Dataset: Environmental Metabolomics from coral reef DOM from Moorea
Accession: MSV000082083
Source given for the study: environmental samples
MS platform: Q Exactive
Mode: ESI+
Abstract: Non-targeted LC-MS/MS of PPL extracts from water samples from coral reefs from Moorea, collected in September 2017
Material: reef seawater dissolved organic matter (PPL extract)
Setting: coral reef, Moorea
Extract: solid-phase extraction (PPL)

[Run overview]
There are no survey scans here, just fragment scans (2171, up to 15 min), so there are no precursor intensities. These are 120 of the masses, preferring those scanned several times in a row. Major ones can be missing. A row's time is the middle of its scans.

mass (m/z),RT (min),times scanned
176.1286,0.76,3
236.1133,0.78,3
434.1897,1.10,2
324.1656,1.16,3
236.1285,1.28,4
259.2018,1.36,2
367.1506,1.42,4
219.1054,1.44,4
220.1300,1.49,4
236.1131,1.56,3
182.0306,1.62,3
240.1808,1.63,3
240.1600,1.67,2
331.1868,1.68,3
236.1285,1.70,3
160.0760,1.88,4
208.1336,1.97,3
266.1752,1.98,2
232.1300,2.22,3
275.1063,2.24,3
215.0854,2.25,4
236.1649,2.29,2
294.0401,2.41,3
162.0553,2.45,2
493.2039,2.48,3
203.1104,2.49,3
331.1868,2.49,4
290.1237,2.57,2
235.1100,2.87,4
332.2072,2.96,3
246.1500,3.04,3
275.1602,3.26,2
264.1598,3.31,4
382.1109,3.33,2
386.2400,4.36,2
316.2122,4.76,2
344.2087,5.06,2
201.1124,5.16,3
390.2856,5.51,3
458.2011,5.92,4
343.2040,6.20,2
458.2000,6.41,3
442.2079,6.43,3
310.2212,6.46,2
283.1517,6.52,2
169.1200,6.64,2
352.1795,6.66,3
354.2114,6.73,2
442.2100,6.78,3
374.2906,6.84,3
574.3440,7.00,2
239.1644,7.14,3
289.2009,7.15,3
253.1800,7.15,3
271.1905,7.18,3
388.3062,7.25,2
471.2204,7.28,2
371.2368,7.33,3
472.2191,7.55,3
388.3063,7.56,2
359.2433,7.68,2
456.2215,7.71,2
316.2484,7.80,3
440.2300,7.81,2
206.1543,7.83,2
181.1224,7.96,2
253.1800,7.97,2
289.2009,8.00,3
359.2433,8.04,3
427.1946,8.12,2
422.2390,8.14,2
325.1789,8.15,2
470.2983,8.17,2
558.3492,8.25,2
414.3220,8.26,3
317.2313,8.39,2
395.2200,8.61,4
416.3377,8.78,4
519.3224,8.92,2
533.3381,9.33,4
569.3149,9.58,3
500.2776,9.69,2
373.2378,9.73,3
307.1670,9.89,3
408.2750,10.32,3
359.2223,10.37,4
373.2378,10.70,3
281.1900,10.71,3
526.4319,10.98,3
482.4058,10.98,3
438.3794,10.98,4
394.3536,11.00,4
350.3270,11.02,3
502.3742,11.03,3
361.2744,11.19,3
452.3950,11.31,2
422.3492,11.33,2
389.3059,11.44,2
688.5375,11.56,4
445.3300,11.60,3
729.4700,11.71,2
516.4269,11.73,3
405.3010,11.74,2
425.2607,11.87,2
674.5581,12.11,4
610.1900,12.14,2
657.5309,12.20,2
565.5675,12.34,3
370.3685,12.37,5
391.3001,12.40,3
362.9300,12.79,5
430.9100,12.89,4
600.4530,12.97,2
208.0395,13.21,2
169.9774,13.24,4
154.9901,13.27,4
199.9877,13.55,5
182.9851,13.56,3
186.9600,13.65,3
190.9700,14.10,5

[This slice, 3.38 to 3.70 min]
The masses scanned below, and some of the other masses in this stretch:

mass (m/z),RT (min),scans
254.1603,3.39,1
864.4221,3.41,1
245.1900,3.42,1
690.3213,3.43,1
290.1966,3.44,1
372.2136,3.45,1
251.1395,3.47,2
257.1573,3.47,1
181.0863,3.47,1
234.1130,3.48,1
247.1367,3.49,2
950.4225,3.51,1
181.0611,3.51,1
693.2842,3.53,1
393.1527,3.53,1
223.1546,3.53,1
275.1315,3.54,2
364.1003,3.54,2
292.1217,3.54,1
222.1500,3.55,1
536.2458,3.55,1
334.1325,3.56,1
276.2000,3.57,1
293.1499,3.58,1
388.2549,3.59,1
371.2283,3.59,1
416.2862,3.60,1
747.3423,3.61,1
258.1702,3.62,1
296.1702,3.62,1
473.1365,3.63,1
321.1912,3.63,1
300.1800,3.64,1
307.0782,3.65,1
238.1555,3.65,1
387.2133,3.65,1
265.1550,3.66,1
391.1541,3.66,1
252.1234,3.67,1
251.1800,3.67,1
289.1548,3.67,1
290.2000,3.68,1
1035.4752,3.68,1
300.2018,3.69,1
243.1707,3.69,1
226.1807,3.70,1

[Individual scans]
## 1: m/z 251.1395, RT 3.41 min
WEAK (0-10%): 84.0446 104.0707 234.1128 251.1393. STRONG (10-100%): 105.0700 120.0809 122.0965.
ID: Likely formula C13H18N2O3 ([M+H]+, ion C13H19N2O3+). Estimated probability 0.99.
Peak assignments:
- 84.0446: C4H6NO+
- 104.0707: C4H10NO2+
- 105.0700: C8H9+
- 120.0809: C8H10N+
- 122.0965: C8H12N+
- 234.1128: C13H16NO3+ (loss of NH3)
- 251.1393: C13H19N2O3+ (precursor)

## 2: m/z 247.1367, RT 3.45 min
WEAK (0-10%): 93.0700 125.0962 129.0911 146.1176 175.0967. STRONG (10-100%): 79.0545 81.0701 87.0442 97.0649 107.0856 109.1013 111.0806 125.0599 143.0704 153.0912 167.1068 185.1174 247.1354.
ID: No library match. Formula: undetermined. By mass alone: 143.0704 C7H11O3+, 129.0911 C7H13O2+, 125.0962 C8H13O+, 111.0806 C7H11O+, 109.1013 C8H13+, 97.0649 C6H9O+, 87.0442 C4H7O2+, 81.0701 C6H9+.

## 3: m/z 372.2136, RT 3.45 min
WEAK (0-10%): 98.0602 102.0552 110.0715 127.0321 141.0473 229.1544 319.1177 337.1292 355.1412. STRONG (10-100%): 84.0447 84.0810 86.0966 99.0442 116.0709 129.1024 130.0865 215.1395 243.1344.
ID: Likely formula C17H29N3O6 ([M+H]+, ion C17H30N3O6+). Estimated probability 0.82.
Peak assignments:
- 84.0447: C4H6NO+
- 84.0810: C5H10N+
- 86.0966: C5H12N+
- 98.0602: C5H8NO+
- 99.0442: C5H7O2+
- 102.0552: C4H8NO2+
- 110.0715: C5H8N3+
- 116.0709: C5H10NO2+
- 129.1024: C6H13N2O+
- 130.0865: C6H12NO2+
- 215.1395: C10H19N2O3+
- 229.1544: C11H21N2O3+
- 243.1344: C11H19N2O4+

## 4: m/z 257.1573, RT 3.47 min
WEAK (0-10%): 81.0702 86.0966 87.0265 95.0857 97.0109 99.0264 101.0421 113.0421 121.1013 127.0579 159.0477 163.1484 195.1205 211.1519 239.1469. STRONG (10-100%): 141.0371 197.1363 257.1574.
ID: The ion is C14H25O2S+. Estimated probability 0.98.
Peak assignments:
- 87.0265: C4H7S+
- 97.0109: C5H5S+
- 101.0421: C5H9S+
- 113.0421: C6H9S+
- 121.1013: C9H13+
- 127.0579: C7H11S+
- 141.0371: C7H9OS+
- 159.0477: C7H11O2S+ (loss of C7H14)
- 163.1484: C12H19+ (loss of C2H6O2S)
- 195.1205: C12H19S+ (loss of C2H6O2)
- 197.1363: C12H21S+ (loss of C2H4O2)
- 211.1519: C13H23S+ (loss of CH2O2)
- 239.1469: C14H23OS+ (loss of H2O)
- 257.1574: C14H25O2S+ (precursor)

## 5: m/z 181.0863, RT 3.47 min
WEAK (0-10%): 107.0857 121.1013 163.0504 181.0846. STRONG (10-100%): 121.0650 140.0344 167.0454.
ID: Tentative composition C10H13O3+. May be an in-source fragment. Some main peaks are unassigned, so the spectrum may be mixed.

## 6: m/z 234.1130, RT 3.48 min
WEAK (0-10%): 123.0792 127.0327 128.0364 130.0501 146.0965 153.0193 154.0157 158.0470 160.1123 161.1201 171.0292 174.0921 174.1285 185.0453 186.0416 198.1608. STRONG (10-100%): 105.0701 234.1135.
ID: Elutes with scan 1, and the two masses fit one molecule, C13H18N2O3, as [M+H]+ there and [M+H-NH3]+ here. The ion is then C13H16NO3+.
Peak assignments:
- 105.0701: C8H9+
- 146.0965: C10H12N+ (loss of C3H4O3)
- 160.1123: C11H14N+ (loss of C2H2O3)
- 234.1135: C13H16NO3+ (precursor)

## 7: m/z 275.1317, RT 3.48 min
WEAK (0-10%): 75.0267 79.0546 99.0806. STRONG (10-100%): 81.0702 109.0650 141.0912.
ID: Tentative composition C13H23O4S+. This scan alone may not settle the call. Estimated probability 0.77.
Candidates for C13H22O4S [M+H]+, with the chance of each:
- CC(CS)C(=O)OC1(CCC(=O)O)CCCCC1 (15%)
- something else (85%)
Peak assignments:
- 79.0546: C6H7+
- 81.0702: C6H9+
- 99.0806: C6H11O+
- 109.0650: C7H9O+
- 141.0912: C8H13O2+

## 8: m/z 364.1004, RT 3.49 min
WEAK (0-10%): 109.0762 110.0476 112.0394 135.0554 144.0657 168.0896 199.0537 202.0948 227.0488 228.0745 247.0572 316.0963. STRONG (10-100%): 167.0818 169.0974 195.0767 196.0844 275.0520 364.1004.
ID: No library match. Ranked ion formulas (unconfirmed): C13H22N3O5S2+, score 0.32. By mass alone: 169.0974 C8H13N2O2+, 167.0818 C8H11N2O2+, 109.0762 C6H9N2+.

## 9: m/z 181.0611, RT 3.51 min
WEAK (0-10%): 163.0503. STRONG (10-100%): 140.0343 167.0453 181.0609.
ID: The ion is C8H9N2O3+. Estimated probability 1.00. Likely class: Pyridines and derivatives.
Peak assignments:
- 140.0343: C6H6NO3+ (loss of C2H3N)
- 167.0453: C7H7N2O3+ (loss of CH2)
- 181.0609: C8H9N2O3+ (precursor)

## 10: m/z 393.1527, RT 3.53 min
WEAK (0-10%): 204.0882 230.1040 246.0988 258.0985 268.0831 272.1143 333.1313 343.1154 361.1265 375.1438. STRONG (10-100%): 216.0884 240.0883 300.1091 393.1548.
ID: Tentatively COC(=O)NC(C(=O)OC)C(O)Cc1c(C)nc2n(C)c3nc[nH]c3c(=O)n12 (C16H20N6O6, [M+H]+). Estimated probability 0.67. Likely class: Carboxylic acids and derivatives.
Candidates for C16H20N6O6 [M+H]+, with the chance of each:
- COC(=O)NC(C(=O)OC)C(O)Cc1c(C)nc2n(C)c3nc[nH]c3c(=O)n12 (67%)
- COC(=O)NC(CC(O)c1c(C)nc2n(C)c3nc[nH]c3c(=O)n12)C(=O)OC (in silico) (3%)
- something else (30%)
Peak assignments:
- 204.0882: C9H10N5O+
- 216.0884: C10H10N5O+
- 230.1040: C11H12N5O+
- 240.0883: C12H10N5O+
- 246.0988: C11H12N5O2+
- 268.0831: C13H10N5O2+
- 272.1143: C13H14N5O2+
- 300.1091: C14H14N5O3+ (loss of C2H7NO3)
- 361.1265: C15H17N6O5+ (loss of CH4O)
- 393.1548: C16H21N6O6+ (precursor)

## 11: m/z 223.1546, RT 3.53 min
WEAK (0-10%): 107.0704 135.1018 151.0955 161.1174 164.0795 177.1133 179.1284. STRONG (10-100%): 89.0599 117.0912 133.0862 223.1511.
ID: Tentatively 3,6,9,12-Tetraoxatetradecan-1-ol, CCOCCOCCOCCOCCO (C10H22O5, [M+H]+). Estimated probability 0.55. Likely class: Organooxygen compounds.
Candidates for C10H22O5 [M+H]+, with the chance of each:
- 3,6,9,12-Tetraoxatetradecan-1-ol, CCOCCOCCOCCOCCO (55%)
- something else (45%)
Peak assignments:
- 89.0599: C4H9O2+
- 117.0912: C6H13O2+
- 133.0862: C6H13O3+ (loss of C4H10O2)

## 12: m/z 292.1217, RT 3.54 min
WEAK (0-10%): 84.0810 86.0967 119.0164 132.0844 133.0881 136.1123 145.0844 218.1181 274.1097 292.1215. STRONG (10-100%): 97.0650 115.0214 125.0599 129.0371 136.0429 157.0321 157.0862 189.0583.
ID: Likely formula C12H21NO5S ([M+H]+, ion C12H22NO5S+). Estimated probability 0.83.
Peak assignments:
- 84.0810: C5H10N+
- 97.0650: C6H9O+
- 115.0214: C5H7OS+
- 125.0599: C7H9O2+
- 129.0371: C6H9OS+
- 132.0844: C6H14NS+
- 136.0429: C4H10NO2S+
- 136.1123: C9H14N+
- 157.0321: C7H9O2S+
- 157.0862: C8H13O3+
- 189.0583: C8H13O3S+
- 292.1215: C12H22NO5S+ (precursor)

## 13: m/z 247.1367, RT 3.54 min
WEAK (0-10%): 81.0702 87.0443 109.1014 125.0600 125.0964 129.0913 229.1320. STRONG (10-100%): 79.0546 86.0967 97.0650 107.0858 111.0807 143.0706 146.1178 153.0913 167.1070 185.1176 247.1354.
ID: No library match. Formula: undetermined. By mass alone: 143.0706 C7H11O3+, 129.0913 C7H13O2+, 125.0964 C8H13O+, 111.0807 C7H11O+, 109.1014 C8H13+, 97.0650 C6H9O+, 87.0443 C4H7O2+, 81.0702 C6H9+.

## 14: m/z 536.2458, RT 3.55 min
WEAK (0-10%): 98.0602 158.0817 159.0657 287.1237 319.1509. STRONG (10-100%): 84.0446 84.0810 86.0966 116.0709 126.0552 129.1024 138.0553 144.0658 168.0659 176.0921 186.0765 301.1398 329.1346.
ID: Likely formula C22H37N3O12 ([M+H]+, ion C22H38N3O12+). Estimated probability 0.96. Likely class: Saccharolipids.
Candidates for C22H37N3O12 [M+H]+, with the chance of each:
- COC(=O)CCC(NC(=O)C(C)NC(=O)C(C)OC1C(O)C(CO)OC(OC)C1NC(C)=O)C(=O)OC (in silico) (15%)
- something else (85%)
Peak assignments:
- 84.0446: C4H6NO+
- 84.0810: C5H10N+
- 86.0966: C5H12N+
- 98.0602: C5H8NO+
- 116.0709: C5H10NO2+
- 126.0552: C6H8NO2+
- 129.1024: C6H13N2O+
- 138.0553: C7H8NO2+
- 144.0658: C6H10NO3+
- 158.0817: C7H12NO3+
- 159.0657: C7H11O4+
- 168.0659: C8H10NO3+
- 176.0921: C7H14NO4+
- 186.0765: C8H12NO4+
- 301.1398: C13H21N2O6+
- 319.1509: C13H23N2O7+
- 329.1346: C14H21N2O7+

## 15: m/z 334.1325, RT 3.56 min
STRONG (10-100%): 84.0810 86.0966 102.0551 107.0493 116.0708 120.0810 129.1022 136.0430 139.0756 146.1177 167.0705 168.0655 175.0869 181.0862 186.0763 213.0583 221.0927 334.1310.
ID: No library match. Formula: undetermined. By mass alone: 168.0655 C8H10NO3+, 146.1177 C7H16NO2+, 139.0756 C8H11O2+, 129.1022 C6H13N2O+, 120.0810 C8H10N+, 116.0708 C5H10NO2+, 107.0493 C7H7O+, 102.0551 C4H8NO2+, 86.0966 C5H12N+, 84.0810 C5H10N+. Commonly read as 120.0810 (phenylalanine immonium), 86.0966 (leucine or isoleucine immonium), 84.0810 (lysine or pipecolate immonium), though other structures fit.

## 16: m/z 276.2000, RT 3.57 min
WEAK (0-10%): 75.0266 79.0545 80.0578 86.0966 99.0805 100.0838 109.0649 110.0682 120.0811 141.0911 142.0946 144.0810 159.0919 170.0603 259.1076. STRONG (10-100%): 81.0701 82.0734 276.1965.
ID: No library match. Formula: undetermined. By mass alone: 99.0805 C6H11O+.

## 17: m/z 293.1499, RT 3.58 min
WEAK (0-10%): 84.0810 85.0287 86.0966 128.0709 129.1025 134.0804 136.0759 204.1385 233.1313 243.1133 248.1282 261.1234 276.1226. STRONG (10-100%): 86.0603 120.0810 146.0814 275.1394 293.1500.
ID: The ion is C15H21N2O4+. Estimated probability 0.99.
Peak assignments:
- 84.0810: C5H10N+
- 86.0603: C4H8NO+
- 86.0966: C5H12N+
- 120.0810: C8H10N+
- 146.0814: C6H12NO3+
- 261.1234: C14H17N2O3+ (loss of CH4O)
- 275.1394: C15H19N2O3+ (loss of H2O)
- 293.1500: C15H21N2O4+ (precursor)

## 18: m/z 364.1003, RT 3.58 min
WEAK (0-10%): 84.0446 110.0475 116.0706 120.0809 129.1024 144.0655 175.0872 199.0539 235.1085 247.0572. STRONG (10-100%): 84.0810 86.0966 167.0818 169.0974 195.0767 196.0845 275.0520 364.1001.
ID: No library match. Ranked ion formulas (unconfirmed): C13H22N3O5S2+, score 0.42. By mass alone: 169.0974 C8H13N2O2+, 167.0818 C8H11N2O2+, 144.0655 C6H10NO3+, 129.1024 C6H13N2O+, 120.0809 C8H10N+, 116.0706 C5H10NO2+, 86.0966 C5H12N+, 84.0810 C5H10N+, 84.0446 C4H6NO+.

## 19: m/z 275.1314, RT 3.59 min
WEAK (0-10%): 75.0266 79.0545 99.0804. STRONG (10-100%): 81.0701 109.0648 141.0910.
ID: Best formula C13H22O4S as [M+H]+; not identified further.
Peak assignments:
- 79.0545: C6H7+
- 81.0701: C6H9+
- 99.0804: C6H11O+
- 109.0648: C7H9O+
- 141.0910: C8H13O2+

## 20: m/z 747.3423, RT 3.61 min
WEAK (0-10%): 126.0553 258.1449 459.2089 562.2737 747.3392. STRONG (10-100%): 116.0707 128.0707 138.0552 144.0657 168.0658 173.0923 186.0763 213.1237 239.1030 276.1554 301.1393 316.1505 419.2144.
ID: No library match. Formula: undetermined. By mass alone: 173.0923 C7H13N2O3+, 168.0658 C8H10NO3+, 144.0657 C6H10NO3+, 138.0552 C7H8NO2+, 128.0707 C6H10NO2+, 126.0553 C6H8NO2+, 116.0707 C5H10NO2+.

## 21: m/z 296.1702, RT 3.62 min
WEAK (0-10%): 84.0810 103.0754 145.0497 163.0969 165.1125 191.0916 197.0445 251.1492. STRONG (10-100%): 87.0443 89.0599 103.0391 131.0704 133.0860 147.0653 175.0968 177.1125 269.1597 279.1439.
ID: Tentatively 1,4,7,10,13,16-hexaoxacyclooctadecan-2-one, O=C1COCCOCCOCCOCCOCCO1 (C12H22O7, [M+NH4]+). Estimated probability 0.65.
Candidates for C12H22O7 [M+NH4]+, with the chance of each:
- 1,4,7,10,13,16-hexaoxacyclooctadecan-2-one, O=C1COCCOCCOCCOCCOCCO1 (65%)
- something else (35%)
Peak assignments:
- 87.0443: C4H7O2+
- 89.0599: C4H9O2+
- 103.0391: C4H7O3+
- 103.0754: C5H11O2+
- 131.0704: C6H11O3+
- 133.0860: C6H13O3+
- 145.0497: C6H9O4+
- 147.0653: C6H11O4+
- 163.0969: C7H15O4+
- 165.1125: C7H17O4+
- 175.0968: C8H15O4+
- 177.1125: C8H17O4+
- 191.0916: C8H15O5+
- 251.1492: C11H23O6+ (loss of CH3NO)
- 269.1597: C11H25O7+ (loss of HCN)
- 279.1439: C12H23O7+ (loss of NH3)

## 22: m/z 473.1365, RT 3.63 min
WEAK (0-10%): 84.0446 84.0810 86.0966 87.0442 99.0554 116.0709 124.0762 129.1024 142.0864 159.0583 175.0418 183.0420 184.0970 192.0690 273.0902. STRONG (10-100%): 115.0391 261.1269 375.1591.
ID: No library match. Ranked ion formulas (unconfirmed): C16H30N2O10PS+, score 0.65. Under C16H30N2O10PS+: fragment formulas: 375.1591 C16H27N2O6S+, 273.0902 C11H17N2O4S+, 261.1269 C11H21N2O3S+, 184.0970 C9H14NO3+, 142.0864 C7H12NO2+, 129.1024 C6H13N2O+, 116.0709 C5H10NO2+, 115.0391 C5H7O3+, 99.0554 C4H7N2O+, 86.0966 C5H12N+, 84.0810 C5H10N+, 84.0446 C4H6NO+. Mass differences fit H3PO4 to 375.1591.

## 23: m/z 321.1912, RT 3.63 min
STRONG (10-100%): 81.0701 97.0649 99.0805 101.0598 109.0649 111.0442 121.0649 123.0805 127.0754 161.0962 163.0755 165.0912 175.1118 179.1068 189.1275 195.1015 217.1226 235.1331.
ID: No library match. Ranked ion formulas (unconfirmed): C15H29O7+, score 0.78. If right, neutral C15H28O7, [M+H]+. Under C15H29O7+: fragment formulas: 235.1331 C14H19O3+, 217.1226 C14H17O2+, 189.1275 C13H17O+, 175.1118 C12H15O+, 165.0912 C10H13O2+, 163.0755 C10H11O2+, 161.0962 C11H13O+, 127.0754 C7H11O2+, 123.0805 C8H11O+, 121.0649 C8H9O+, 111.0442 C6H7O2+, 109.0649 C7H9O+, 101.0598 C5H9O2+, 99.0805 C6H11O+, 97.0649 C6H9O+, 81.0701 C6H9+.

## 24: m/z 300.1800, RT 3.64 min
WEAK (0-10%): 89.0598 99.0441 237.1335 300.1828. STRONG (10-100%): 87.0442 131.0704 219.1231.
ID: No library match. Ranked ion formulas (unconfirmed): C15H26NO5+, score 0.37. By mass alone: 131.0704 C6H11O3+, 99.0441 C5H7O2+, 87.0442 C4H7O2+.

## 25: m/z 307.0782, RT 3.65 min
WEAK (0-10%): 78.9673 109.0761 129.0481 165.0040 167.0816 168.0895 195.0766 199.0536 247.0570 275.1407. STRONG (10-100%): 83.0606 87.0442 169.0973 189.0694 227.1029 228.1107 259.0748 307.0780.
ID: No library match. Ranked ion formulas (unconfirmed): C11H19N2O4S2+, score 0.43. Mass differences fit CH4S to 259.0748. By mass alone: 87.0442 C4H7O2+, 83.0606 C4H7N2+.

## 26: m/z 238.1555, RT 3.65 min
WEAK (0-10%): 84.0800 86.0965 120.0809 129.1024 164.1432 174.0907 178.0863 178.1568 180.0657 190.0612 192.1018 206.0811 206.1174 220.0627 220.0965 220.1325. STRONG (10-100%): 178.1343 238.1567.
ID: Tentative composition C12H20N3O2+. This ion alone may not settle the call. Estimated probability 0.73.
Peak assignments:
- 84.0800: C5H10N+
- 86.0965: C5H12N+
- 120.0809: C8H10N+
- 129.1024: C6H13N2O+
- 164.1432: C11H18N+ (loss of CH2N2O2)
- 174.0907: C11H12NO+
- 178.0863: C10H12NO2+ (loss of C2H8N2)
- 178.1343: C10H16N3+ (loss of C2H4O2)
- 192.1018: C11H14NO2+ (loss of CH6N2)
- 238.1567: C12H20N3O2+ (precursor)

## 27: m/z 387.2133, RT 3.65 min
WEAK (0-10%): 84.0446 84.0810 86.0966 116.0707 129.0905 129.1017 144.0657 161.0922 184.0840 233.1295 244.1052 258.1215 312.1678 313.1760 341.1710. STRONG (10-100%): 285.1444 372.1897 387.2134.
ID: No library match. Ranked ion formulas (unconfirmed): C18H31N2O7+, score 0.33. By mass alone: 161.0922 C6H13N2O3+, 144.0657 C6H10NO3+, 86.0966 C5H12N+, 84.0810 C5H10N+. Commonly read as 86.0966 (leucine or isoleucine immonium), though other structures fit.

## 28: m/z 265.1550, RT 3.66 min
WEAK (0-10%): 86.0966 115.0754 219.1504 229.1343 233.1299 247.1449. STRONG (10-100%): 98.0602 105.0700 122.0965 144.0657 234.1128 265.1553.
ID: The ion is C14H21N2O3+. Estimated probability 1.00.
Peak assignments:
- 98.0602: C5H8NO+
- 105.0700: C8H9+
- 115.0754: C6H11O2+
- 122.0965: C8H12N+
- 144.0657: C6H10NO3+
- 234.1128: C13H16NO3+ (loss of CH5N)
- 265.1553: C14H21N2O3+ (precursor)

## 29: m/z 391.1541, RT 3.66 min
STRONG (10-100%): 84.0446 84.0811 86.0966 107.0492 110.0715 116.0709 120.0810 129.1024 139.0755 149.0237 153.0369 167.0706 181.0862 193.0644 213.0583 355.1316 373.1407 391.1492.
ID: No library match. Ranked ion formulas (unconfirmed): C16H27N2O7S+, score 0.84. If right, neutral C16H26N2O7S, [M+H]+. Under C16H27N2O7S+: assigned ions: 355.1316 C16H23N2O5S+, 213.0583 C10H13O3S+, 181.0862 C10H13O3+, 167.0706 C9H11O3+, 153.0369 C8H9OS+, 149.0237 C8H5O3+, 139.0755 C8H11O2+, 129.1024 C6H13N2O+, 120.0810 C8H10N+, 116.0709 C5H10NO2+, 107.0492 C7H7O+, 86.0966 C5H12N+, 84.0811 C5H10N+, 84.0446 C4H6NO+.

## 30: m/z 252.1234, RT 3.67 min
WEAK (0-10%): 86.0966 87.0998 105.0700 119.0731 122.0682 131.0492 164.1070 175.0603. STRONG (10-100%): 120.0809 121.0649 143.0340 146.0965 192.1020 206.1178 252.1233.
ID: Likely formula C13H17NO4 ([M+H]+, ion C13H18NO4+). Estimated probability 0.99. Likely class: Carboxylic acids and derivatives.
Peak assignments:
- 86.0966: C5H12N+
- 120.0809: C8H10N+
- 121.0649: C8H9O+
- 143.0340: C6H7O4+
- 146.0965: C10H12N+
- 192.1020: C11H14NO2+ (loss of C2H4O2)
- 206.1178: C12H16NO2+ (loss of CH2O2)
- 252.1233: C13H18NO4+ (precursor)

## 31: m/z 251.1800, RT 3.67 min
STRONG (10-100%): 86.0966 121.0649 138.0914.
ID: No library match. Formula: undetermined. By mass alone: 86.0966 C5H12N+. Commonly read as 86.0966 (leucine or isoleucine immonium), though other structures fit.

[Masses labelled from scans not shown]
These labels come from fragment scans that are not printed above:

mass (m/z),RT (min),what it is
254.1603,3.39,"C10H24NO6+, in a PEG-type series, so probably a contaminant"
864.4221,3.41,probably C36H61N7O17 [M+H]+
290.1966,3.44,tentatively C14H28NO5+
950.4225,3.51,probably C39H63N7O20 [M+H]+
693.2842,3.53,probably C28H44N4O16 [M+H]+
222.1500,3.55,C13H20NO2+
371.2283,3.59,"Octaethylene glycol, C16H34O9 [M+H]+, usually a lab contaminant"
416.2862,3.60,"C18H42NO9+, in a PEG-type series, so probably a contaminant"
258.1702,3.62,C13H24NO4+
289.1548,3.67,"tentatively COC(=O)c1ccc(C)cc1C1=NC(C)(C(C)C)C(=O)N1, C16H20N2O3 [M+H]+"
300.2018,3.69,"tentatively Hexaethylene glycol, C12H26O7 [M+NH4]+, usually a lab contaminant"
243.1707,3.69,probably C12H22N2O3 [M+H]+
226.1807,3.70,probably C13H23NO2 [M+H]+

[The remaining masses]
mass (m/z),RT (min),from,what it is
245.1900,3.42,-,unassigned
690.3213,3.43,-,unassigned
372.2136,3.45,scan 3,probably C17H29N3O6 [M+H]+
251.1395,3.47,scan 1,probably C13H18N2O3 [M+H]+
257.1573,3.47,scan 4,C14H25O2S+
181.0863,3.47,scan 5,tentatively C10H13O3+ (the spectrum may be mixed)
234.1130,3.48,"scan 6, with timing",probably [M+H-NH3]+ of the molecule that gives 251.1395 (C13H18N2O3)
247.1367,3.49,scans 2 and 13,unassigned
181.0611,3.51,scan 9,C8H9N2O3+
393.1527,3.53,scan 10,"tentatively COC(=O)NC(C(=O)OC)C(O)Cc1c(C)nc2n(C)c3nc[nH]c3c(=O)n12, C16H20N6O6 [M+H]+"
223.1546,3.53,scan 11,"tentatively 3,6,9,12-Tetraoxatetradecan-1-ol, C10H22O5 [M+H]+, usually a lab contaminant"
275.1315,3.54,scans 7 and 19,probably C13H22O4S [M+H]+
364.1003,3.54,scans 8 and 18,unassigned
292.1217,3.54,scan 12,probably C12H21NO5S [M+H]+
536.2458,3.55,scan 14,probably C22H37N3O12 [M+H]+
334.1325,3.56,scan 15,unassigned
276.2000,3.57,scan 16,unassigned
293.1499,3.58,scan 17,C15H21N2O4+
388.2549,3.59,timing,"probably [M+NH4]+ of the molecule that gives 371.2283 (Octaethylene glycol), usually a lab contaminant"
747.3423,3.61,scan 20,unassigned
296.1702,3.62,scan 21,"tentatively 1,4,7,10,13,16-hexaoxacyclooctadecan-2-one, C12H22O7 [M+NH4]+, usually a lab contaminant"
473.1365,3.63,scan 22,unassigned
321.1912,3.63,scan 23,unassigned
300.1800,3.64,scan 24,unassigned
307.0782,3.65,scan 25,unassigned
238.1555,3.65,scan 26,tentatively C12H20N3O2+
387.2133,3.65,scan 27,unassigned
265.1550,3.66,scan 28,C14H21N2O3+
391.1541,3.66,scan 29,unassigned
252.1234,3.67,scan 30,probably C13H17NO4 [M+H]+
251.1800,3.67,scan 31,unassigned
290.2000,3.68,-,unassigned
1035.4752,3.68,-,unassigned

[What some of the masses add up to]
- At 3.47 min, 2 masses probably come from one molecule, C13H18N2O3: 251.1395 [M+H]+ and 234.1130 [M+H-NH3]+.
- At 3.59 min, 2 masses probably come from one molecule, Octaethylene glycol (C16H34O9), usually a lab contaminant: 371.2283 [M+H]+ and 388.2549 [M+NH4]+.